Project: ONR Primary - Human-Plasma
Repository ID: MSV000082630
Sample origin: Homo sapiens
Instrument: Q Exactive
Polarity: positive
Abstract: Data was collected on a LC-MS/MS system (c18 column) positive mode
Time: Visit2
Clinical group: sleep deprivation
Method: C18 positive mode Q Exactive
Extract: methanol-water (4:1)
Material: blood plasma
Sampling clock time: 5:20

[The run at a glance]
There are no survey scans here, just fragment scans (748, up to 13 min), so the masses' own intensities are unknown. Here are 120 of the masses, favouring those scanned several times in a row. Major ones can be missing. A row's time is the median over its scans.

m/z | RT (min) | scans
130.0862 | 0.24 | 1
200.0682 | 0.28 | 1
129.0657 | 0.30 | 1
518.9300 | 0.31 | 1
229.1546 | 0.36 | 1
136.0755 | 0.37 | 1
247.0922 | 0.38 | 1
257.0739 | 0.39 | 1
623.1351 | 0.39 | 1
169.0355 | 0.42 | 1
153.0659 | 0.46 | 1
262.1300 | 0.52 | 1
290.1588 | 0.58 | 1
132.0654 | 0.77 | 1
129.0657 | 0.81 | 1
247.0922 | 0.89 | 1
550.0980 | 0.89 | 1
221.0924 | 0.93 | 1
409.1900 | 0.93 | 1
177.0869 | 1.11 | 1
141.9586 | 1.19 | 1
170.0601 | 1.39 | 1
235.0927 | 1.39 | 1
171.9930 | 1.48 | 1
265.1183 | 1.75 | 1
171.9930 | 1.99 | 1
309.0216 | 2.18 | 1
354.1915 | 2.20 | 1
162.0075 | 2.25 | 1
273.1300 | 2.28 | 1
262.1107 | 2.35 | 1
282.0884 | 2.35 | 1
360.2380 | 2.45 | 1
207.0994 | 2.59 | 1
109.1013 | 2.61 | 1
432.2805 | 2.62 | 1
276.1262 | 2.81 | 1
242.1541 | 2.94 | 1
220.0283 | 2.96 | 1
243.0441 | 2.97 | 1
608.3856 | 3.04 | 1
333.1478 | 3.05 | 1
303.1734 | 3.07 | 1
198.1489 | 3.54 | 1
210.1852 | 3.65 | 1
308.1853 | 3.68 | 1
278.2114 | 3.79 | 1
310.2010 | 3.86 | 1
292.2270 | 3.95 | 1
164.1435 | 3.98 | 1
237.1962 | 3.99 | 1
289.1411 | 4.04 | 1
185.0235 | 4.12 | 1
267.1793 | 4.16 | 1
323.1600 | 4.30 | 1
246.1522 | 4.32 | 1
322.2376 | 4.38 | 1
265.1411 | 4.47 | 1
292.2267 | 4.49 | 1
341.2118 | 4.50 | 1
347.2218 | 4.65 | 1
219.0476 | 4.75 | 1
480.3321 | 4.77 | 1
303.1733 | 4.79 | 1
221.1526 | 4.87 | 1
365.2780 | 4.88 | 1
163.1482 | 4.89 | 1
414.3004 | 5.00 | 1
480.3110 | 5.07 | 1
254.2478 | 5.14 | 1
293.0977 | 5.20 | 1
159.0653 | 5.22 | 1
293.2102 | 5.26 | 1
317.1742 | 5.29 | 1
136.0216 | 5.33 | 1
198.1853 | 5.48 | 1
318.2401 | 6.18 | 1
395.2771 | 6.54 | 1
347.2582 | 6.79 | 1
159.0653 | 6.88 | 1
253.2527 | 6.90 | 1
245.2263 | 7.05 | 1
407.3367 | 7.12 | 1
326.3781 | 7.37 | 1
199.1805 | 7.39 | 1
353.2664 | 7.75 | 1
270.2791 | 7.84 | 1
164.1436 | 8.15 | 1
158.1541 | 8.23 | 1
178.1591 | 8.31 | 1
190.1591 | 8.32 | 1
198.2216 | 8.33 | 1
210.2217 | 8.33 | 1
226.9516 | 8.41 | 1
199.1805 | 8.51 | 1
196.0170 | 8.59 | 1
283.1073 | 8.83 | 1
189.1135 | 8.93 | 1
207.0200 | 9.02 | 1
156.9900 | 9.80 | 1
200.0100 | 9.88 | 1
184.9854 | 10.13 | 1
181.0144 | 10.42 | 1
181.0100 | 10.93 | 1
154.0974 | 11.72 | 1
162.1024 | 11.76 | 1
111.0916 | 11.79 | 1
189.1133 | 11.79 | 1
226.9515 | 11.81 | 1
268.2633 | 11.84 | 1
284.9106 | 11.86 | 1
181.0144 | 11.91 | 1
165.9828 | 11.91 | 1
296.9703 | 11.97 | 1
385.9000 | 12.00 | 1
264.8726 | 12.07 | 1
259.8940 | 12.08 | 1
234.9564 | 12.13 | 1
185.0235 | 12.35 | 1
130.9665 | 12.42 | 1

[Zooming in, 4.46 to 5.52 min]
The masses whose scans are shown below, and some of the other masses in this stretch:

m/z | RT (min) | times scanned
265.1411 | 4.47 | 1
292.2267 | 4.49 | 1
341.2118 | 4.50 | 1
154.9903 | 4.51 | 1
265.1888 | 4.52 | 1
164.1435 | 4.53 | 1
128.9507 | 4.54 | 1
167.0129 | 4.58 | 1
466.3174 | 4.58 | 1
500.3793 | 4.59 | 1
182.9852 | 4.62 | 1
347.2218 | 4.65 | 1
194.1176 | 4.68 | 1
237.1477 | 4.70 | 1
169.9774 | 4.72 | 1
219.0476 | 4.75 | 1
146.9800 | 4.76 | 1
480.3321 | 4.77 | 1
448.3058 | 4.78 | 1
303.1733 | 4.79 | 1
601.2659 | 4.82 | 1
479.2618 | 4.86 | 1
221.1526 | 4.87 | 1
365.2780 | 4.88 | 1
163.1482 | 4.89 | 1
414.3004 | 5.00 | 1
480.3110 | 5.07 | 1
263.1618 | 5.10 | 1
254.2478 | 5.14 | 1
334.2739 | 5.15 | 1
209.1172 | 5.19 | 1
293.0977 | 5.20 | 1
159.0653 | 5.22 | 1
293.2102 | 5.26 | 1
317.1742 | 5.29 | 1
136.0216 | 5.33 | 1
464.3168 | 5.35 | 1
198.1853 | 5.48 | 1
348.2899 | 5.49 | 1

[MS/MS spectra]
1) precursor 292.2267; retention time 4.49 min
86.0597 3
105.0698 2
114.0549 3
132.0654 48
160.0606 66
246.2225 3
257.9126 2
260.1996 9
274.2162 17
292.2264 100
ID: Ion formula probably C18H30NO2+.

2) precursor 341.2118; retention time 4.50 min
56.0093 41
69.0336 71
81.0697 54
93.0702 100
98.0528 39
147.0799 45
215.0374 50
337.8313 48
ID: Ion formula probably C22H29O3+.
Peak formulas, by exact mass:
69.0336 C4H5O+
81.0697 C6H9+
93.0702 C7H9+
147.0799 C10H11O+
Chance of each structure for C22H30O4 [M+H-H2O]+:
delta(9)-Tetrahydrocannabinolic acid, CCCCCc1cc2c(c(O)c1C(=O)O)C1C=C(C)CCC1C(C)(C)O2, p=0.13
none of these, p=0.87

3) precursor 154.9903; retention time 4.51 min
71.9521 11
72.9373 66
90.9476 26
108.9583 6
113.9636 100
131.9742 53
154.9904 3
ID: Reads as inorganic or metal-containing ion.

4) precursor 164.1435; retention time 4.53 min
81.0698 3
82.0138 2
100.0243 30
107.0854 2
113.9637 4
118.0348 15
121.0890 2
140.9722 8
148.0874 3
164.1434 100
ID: Ion formula probably C11H18N+. Another ion of the same compound would help confirm this.

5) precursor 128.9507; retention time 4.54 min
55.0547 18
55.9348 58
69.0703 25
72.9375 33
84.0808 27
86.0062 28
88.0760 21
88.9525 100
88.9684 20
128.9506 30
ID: Reads as inorganic or metal-containing ion. A better scan would help confirm this.

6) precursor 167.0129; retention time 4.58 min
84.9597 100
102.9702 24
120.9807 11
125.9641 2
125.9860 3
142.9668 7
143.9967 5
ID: Reads as inorganic or metal-containing ion.

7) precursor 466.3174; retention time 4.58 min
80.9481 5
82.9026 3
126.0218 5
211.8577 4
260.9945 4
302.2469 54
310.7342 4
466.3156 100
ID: [M+H]+ of C26H43NO6; a weak lead is glycocholic acid, CC(CCC(=O)NCC(=O)O)C1CCC2C3C(O)CC4CC(O)CCC4(C)C3CC(O)C12C or something close to it. Class: Steroids and steroid derivatives. A better scan would help confirm this.
Peak formulas, by exact mass:
302.2469 C20H32NO+
466.3156 precursor
Chance of each structure for C26H43NO6 [M+H]+:
glycocholic acid, CC(CCC(=O)NCC(=O)O)C1CCC2C3C(O)CC4CC(O)CCC4(C)C3CC(O)C12C, p=0.07
CC(CCC(=O)NCC(=O)O)C1CCC2C3CC(O)C4C(O)CCCC4(C)C3CC(O)C12C, p=0.06
CC(CCC=O)C1CCC2C3C(O)CC4CC(O)(NCC(=O)O)CCC4(C)C3CC(O)C12C, p=0.06
CC(CCC(=O)NCC(=O)O)C1CCC2C3(O)CCC4CC(O)CCC4(C)C3CC(O)C12C, p=0.05
CC(CCC(=O)O)C1CCC2C3C(O)CC4CC(OC(=O)CN)CCC4(C)C3CC(O)C12C, p=0.05
none of these, p=0.71

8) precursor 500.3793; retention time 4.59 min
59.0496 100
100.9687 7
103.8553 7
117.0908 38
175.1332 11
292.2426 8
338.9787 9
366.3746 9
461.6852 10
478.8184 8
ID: Tentatively PPG (8), CC(O)COC(C)COC(C)COC(C)COC(C)COC(C)COC(C)COC(C)CO (C24H50O9, [M+NH4]+). A better scan would help confirm this.
Peak formulas, by exact mass:
59.0496 C3H7O+
117.0908 C6H13O2+
175.1332 C9H19O3+
Chance of each structure for C24H50O9 [M+NH4]+:
PPG (8), CC(O)COC(C)COC(C)COC(C)COC(C)COC(C)COC(C)COC(C)CO, p=0.51
none of these, p=0.49

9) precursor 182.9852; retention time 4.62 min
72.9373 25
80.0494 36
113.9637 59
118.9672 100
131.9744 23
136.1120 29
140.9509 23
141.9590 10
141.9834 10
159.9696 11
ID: Reads as inorganic or metal-containing ion.

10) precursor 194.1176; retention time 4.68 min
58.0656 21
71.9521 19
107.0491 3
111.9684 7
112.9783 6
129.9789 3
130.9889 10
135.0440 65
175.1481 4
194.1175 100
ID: Ion C11H16NO2+, likely [M]+ of C11H16NO2; structure open.
Peak formulas, by exact mass:
58.0656 C3H8N+
107.0491 C7H7O+
135.0440 C8H7O2+
194.1175 precursor
Chance of each structure for C11H16NO2 [M]+:
(4-carboxyphenyl)methyl-trimethylazanium, C[N+](C)(C)Cc1ccc(C(=O)O)cc1, p=0.48
(3-carboxyphenyl)methyl-trimethylazanium, C[N+](C)(C)Cc1cccc(C(=O)O)c1, p=0.03
none of these, p=0.49

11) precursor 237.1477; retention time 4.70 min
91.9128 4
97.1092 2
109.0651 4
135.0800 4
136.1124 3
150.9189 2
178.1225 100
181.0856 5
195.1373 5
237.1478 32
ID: Ion formula probably C14H21O3+. A better scan would help confirm this. Much of the strong signal is not assigned to this ion.

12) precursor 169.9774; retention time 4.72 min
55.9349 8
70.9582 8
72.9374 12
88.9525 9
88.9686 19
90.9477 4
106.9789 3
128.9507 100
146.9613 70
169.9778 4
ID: Reads as inorganic or metal-containing ion.

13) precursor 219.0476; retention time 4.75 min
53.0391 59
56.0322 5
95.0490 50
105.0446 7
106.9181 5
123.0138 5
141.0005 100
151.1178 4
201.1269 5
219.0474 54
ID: [M+H]+ of C12H10O2S, probably Diphenylsulfone, O=S(=O)(c1ccccc1)c1ccccc1. Class: Benzene and substituted derivatives.
Peak formulas, by exact mass:
53.0391 C4H5+
95.0490 C6H7O+
141.0005 C6H5O2S+ (piece *S(=O)(=O)c1ccccc1)
219.0474 precursor
Chance of each structure for C12H10O2S [M+H]+:
Diphenylsulfone, O=S(=O)(c1ccccc1)c1ccccc1, p=0.89
none of these, p=0.11

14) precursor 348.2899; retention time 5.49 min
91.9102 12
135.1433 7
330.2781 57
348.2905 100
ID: The ion is C22H38NO2+.
Peak formulas, by exact mass:
330.2781 C22H36NO+
348.2905 precursor

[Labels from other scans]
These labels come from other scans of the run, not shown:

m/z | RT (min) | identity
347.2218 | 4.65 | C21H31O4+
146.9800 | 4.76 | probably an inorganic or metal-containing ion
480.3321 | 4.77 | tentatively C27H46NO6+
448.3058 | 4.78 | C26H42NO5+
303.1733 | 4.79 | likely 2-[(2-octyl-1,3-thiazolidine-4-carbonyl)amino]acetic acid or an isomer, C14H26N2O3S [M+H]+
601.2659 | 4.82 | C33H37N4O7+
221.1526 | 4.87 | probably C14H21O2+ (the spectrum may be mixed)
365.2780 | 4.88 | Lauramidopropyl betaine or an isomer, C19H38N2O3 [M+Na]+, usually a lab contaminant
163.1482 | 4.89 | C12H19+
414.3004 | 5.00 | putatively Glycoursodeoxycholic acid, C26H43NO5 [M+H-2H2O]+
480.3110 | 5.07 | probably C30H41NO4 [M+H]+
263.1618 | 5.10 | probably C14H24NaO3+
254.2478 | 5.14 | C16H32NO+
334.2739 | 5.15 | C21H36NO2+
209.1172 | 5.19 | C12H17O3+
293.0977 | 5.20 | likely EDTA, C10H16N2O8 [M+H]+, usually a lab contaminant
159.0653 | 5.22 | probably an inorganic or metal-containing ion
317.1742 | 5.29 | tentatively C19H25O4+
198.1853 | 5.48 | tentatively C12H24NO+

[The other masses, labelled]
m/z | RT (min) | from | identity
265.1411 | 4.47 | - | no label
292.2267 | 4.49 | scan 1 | tentatively C18H30NO2+
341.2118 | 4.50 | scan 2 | tentatively C22H29O3+
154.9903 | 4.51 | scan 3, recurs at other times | probably an inorganic or metal-containing ion (perhaps background, or a peak's tail)
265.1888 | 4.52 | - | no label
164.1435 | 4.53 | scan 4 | tentatively C11H18N+
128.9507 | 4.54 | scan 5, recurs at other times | probably an inorganic or metal-containing ion (perhaps background, or a peak's tail)
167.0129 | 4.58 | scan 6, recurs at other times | probably an inorganic or metal-containing ion (perhaps background, or a peak's tail)
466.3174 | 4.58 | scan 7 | tentatively glycocholic acid or an isomer, C26H43NO6 [M+H]+
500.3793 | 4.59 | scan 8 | tentatively PPG (8), C24H50O9 [M+NH4]+, usually a lab contaminant
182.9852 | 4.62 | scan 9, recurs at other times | probably an inorganic or metal-containing ion (perhaps background, or a peak's tail)
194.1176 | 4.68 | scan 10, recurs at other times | probably C11H16NO2 [M]+ (perhaps background, or a peak's tail)
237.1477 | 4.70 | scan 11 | tentatively C14H21O3+ (the spectrum may be mixed)
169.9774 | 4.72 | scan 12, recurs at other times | probably an inorganic or metal-containing ion (perhaps background, or a peak's tail)
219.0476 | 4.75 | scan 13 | likely Diphenylsulfone, C12H10O2S [M+H]+, usually a lab contaminant
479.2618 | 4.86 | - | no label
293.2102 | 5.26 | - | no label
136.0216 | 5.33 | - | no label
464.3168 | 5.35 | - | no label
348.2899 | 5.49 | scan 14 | C22H38NO2+